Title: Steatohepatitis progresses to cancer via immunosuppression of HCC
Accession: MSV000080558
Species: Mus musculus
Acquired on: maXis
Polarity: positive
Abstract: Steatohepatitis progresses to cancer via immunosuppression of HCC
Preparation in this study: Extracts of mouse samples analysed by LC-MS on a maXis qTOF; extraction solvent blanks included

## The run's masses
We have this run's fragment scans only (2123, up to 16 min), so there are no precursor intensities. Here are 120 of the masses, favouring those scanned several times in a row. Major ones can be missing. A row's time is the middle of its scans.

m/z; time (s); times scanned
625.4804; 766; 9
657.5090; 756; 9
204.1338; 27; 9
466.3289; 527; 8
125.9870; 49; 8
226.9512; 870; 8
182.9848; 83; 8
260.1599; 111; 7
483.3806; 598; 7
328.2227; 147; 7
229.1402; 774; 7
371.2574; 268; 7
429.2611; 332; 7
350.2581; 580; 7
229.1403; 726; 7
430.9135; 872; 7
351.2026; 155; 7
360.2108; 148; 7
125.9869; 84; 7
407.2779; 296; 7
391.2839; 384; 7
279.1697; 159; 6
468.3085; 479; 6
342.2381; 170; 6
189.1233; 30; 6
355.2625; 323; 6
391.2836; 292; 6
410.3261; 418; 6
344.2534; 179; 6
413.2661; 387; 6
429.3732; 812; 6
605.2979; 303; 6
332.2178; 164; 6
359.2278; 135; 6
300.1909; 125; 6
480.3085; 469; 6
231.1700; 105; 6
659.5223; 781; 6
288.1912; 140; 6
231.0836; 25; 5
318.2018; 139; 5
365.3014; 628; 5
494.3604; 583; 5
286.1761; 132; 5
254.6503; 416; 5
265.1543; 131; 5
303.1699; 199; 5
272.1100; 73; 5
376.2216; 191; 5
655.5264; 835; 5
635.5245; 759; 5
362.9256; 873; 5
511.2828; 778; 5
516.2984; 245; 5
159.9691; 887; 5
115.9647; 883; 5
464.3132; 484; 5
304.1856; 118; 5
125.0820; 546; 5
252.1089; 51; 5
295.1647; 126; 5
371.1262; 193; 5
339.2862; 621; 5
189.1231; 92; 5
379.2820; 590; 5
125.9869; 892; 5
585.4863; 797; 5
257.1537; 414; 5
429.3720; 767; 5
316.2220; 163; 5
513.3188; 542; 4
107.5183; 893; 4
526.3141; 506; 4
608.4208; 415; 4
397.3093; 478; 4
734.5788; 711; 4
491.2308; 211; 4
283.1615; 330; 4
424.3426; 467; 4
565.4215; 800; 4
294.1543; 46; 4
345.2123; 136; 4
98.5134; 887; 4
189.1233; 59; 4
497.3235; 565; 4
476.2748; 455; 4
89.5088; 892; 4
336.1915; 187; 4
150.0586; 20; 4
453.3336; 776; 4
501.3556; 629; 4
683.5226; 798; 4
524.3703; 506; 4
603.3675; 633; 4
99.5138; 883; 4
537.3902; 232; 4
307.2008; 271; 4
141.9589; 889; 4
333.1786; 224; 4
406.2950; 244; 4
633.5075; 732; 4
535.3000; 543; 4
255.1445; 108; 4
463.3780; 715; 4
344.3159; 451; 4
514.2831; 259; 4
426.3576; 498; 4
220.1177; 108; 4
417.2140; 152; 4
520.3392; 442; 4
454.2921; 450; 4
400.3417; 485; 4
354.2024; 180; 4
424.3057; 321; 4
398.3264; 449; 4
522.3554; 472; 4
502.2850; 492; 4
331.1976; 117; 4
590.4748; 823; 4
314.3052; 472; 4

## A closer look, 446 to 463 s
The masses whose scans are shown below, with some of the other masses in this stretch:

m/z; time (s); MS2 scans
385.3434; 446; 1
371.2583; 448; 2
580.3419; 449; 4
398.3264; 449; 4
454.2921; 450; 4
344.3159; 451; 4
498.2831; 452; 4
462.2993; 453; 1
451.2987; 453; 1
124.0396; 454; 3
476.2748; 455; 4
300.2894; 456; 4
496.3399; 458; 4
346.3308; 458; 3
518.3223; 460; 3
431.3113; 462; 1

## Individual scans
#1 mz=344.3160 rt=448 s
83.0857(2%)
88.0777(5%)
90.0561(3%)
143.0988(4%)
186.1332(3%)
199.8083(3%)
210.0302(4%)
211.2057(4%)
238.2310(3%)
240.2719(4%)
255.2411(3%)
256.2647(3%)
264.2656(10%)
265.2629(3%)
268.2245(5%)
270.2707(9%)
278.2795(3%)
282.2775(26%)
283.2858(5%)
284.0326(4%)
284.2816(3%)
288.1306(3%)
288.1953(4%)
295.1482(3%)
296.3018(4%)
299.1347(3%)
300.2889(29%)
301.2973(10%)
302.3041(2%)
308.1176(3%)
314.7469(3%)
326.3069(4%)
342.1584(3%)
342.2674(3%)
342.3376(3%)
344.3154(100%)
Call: Ion formula probably C20H42NO3+.

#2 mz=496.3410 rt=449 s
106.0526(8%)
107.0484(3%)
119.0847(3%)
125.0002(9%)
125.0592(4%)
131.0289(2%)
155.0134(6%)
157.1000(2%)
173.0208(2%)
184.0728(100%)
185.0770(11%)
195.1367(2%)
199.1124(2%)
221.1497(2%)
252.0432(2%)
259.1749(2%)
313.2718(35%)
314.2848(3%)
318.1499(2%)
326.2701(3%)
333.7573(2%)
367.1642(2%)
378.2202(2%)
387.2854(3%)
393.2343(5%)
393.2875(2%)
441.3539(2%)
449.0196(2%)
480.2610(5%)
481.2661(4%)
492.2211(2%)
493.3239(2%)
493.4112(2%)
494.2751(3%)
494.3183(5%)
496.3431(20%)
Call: The ion is C24H51NO7P+. A better scan would help confirm this. Confidence 0.98.
Peaks:
- 125.0002 C2H6O4P+
- 184.0728 C5H15NO4P+
- 496.3431 C24H51NO7P+ (precursor)

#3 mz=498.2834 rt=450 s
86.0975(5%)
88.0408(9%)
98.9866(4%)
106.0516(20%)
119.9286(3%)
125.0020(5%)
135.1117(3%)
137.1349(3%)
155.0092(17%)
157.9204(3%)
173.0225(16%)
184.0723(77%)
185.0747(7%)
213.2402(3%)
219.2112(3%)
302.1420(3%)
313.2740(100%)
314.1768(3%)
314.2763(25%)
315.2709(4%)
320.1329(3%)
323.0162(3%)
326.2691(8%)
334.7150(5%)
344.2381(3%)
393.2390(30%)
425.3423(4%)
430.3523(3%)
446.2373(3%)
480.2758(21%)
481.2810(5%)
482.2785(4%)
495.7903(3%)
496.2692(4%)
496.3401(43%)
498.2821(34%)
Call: Ion formula probably C22H45NO9P+. A better scan would help confirm this.

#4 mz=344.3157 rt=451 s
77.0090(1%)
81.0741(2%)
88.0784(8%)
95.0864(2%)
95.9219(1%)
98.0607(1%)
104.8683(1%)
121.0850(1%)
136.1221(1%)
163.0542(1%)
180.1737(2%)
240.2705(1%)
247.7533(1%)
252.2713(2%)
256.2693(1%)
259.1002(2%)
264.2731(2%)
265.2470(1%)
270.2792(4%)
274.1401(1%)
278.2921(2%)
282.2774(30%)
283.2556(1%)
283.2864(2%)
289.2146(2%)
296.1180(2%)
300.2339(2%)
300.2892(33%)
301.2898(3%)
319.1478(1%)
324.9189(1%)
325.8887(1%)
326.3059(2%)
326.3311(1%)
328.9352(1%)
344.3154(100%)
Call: The ion is C20H42NO3+. A better scan would help confirm this.

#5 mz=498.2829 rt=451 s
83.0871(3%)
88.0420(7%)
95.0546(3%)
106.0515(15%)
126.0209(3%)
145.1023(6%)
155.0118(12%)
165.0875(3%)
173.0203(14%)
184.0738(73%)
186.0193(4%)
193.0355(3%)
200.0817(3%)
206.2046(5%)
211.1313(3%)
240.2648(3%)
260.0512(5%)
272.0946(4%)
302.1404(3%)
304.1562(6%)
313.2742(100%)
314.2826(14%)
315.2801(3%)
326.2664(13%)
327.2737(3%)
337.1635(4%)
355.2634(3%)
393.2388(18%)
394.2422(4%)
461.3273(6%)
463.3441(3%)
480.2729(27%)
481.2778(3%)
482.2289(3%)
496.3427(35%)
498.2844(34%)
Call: Tentatively the lipid LPS 16:0 (C22H44NO9P, [M+H]+). Confidence 0.66.
Peaks:
- 145.1023 C11H13+
- 184.0738 C5H15NO4P+
- 313.2742 C19H37O3+
- 480.2729 C22H43NO8P+
- 498.2844 C22H45NO9P+ (precursor)

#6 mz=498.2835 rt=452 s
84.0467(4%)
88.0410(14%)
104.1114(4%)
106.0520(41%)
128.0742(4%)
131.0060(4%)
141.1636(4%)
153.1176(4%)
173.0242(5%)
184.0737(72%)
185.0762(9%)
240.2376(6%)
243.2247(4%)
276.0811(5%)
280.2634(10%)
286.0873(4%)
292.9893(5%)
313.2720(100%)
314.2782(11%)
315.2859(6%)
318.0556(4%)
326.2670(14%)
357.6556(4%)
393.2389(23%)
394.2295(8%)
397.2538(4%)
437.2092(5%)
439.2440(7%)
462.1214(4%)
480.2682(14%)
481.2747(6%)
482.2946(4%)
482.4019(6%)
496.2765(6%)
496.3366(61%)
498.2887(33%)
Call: Ion formula probably C22H45NO9P+. A better scan would help confirm this.

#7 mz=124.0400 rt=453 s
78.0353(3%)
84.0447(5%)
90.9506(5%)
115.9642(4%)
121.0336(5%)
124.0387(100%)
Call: Ion formula probably C6H6NO2+. A better scan would help confirm this.

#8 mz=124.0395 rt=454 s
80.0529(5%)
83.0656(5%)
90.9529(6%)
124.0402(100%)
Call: The ion is C6H6NO2+. A better scan would help confirm this.

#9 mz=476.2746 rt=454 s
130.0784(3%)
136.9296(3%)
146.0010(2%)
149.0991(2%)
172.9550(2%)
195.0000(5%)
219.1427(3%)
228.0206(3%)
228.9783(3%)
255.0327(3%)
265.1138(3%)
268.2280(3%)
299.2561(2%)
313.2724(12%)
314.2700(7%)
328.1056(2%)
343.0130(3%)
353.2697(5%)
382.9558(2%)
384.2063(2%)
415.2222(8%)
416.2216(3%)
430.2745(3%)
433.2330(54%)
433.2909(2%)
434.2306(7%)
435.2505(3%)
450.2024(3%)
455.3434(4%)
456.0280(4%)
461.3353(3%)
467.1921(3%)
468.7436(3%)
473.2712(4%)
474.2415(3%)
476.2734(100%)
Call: Tentatively the lipid LPE 16:0 (C21H44NO7P, [M+Na]+). Confidence 0.52.
Peaks:
- 146.0010 C4H5NO3P+
- 268.2280 C16H30NO2+
- 314.2700 C18H36NO3+
- 415.2222 C19H37NaO6P+
- 433.2330 C19H39NaO7P+
- 434.2306 C18H38NNaO7P+
- 476.2734 C21H44NNaO7P+ (precursor)

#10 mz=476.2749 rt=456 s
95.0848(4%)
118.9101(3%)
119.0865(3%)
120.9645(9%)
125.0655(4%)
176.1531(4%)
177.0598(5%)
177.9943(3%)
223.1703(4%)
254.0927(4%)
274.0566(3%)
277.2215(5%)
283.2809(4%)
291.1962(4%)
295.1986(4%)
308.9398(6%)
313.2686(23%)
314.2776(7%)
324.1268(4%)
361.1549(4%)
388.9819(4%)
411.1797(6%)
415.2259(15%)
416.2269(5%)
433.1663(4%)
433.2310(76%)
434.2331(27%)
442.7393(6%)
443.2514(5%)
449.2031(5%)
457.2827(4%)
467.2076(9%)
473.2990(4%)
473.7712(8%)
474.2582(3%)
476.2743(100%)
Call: The ion is C21H44NNaO7P+.

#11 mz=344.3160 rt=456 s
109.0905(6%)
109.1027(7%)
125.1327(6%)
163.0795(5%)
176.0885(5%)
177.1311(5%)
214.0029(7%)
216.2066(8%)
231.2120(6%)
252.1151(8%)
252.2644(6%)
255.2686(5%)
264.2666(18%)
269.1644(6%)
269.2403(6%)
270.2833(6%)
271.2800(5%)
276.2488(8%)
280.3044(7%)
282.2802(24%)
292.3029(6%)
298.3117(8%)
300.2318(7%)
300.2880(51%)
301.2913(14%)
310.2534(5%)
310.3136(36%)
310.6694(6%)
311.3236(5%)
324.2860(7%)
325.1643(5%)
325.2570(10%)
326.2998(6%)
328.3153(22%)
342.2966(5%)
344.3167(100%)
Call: Ion formula probably C20H42NO3+.

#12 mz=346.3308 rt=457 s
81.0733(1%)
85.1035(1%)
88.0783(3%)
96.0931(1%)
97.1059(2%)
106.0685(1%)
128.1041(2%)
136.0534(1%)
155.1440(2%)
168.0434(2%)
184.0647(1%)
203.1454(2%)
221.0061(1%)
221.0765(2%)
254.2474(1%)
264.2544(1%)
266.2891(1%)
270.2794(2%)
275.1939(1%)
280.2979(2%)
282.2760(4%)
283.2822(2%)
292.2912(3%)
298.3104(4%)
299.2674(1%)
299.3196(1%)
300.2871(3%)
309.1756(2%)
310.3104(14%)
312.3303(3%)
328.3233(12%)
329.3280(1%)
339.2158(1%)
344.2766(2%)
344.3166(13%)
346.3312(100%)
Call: The ion is C20H44NO3+.

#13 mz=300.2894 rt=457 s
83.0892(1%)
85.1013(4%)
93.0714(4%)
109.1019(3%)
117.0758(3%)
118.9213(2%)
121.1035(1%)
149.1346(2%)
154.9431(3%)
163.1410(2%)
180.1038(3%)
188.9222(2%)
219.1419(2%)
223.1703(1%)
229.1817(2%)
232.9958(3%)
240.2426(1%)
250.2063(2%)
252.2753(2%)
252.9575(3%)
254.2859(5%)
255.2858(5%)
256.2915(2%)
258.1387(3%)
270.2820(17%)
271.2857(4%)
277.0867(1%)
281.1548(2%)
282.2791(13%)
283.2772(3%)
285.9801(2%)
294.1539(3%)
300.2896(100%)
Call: C18H38NO2+; most likely C18H37NO2 as [M+H]+. No structure assigned.

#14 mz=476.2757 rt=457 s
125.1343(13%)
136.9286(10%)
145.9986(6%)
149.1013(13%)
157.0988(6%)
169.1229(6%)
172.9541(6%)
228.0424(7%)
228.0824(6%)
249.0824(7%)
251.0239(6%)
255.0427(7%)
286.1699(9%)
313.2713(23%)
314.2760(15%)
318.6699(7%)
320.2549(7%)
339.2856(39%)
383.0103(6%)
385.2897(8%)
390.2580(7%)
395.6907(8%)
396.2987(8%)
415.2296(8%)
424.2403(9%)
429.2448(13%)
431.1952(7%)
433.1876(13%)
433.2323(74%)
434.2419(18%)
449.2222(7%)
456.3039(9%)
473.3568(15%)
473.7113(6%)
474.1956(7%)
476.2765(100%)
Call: Tentatively the lipid LPE 16:0 (C21H44NO7P, [M+Na]+).

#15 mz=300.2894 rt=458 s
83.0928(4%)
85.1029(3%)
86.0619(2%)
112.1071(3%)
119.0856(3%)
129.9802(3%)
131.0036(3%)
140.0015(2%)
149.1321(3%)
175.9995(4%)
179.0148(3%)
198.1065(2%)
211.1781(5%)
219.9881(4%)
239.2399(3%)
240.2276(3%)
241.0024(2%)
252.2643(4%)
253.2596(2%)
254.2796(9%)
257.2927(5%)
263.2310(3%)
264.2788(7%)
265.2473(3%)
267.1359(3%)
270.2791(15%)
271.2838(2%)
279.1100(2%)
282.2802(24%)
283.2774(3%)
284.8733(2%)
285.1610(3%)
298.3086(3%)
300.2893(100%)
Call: The ion is C18H38NO2+.

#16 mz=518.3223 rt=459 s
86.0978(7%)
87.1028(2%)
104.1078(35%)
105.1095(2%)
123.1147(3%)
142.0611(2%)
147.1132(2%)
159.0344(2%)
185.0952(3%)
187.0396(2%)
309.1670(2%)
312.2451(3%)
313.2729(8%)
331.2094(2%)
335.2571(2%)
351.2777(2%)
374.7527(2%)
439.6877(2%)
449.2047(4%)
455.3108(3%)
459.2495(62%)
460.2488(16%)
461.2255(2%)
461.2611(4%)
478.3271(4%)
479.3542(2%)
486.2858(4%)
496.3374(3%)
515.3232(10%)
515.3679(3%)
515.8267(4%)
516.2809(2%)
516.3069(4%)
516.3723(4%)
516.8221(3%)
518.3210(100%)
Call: Tentatively the lipid LPC 16:0 (C24H50NO7P, [M+Na]+). Confidence 0.63.
Peaks:
- 104.1078 C5H14NO+
- 313.2729 C19H37O3+
- 459.2495 C21H41NaO7P+
- 518.3210 C24H50NNaO7P+ (precursor)

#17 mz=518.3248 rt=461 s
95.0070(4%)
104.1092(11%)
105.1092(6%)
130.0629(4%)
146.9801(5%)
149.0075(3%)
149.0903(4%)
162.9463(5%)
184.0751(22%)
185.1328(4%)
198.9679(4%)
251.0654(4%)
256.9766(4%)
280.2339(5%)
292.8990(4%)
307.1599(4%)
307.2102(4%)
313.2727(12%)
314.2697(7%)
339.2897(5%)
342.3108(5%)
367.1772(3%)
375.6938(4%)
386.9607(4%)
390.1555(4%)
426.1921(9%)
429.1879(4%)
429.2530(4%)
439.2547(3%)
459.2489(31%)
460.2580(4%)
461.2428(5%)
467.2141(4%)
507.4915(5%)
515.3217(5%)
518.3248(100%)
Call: Ion formula probably C26H49NO7P+. A better scan would help confirm this.

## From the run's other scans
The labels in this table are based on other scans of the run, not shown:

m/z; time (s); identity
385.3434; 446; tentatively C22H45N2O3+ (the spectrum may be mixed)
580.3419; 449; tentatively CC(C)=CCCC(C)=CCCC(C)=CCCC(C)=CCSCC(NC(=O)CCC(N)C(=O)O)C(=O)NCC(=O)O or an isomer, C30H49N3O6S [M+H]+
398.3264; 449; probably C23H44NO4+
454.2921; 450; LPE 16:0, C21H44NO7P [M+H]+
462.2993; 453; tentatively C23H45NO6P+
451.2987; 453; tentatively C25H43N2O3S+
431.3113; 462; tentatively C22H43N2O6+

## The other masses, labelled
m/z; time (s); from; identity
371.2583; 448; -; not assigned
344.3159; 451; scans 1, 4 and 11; tentatively C20H42NO3+
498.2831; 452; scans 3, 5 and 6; tentatively LPS 16:0, C22H44NO9P [M+H]+
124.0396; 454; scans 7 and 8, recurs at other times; tentatively C6H6NO2+ (perhaps background, or a peak's tail)
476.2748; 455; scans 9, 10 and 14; tentatively LPE 16:0, C21H44NO7P [M+Na]+
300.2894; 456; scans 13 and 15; probably C18H37NO2 [M+H]+
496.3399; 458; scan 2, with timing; probably [M+H]+ of the molecule that gives 518.3223 (tentatively LPC 16:0)
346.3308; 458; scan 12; probably C20H44NO3+
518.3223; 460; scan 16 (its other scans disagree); tentatively LPC 16:0, C24H50NO7P [M+Na]+

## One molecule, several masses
- At 460 s, 2 masses probably come from one molecule, tentatively LPC 16:0 (C24H50NO7P): 518.3223 [M+Na]+ and 496.3399 [M+H]+.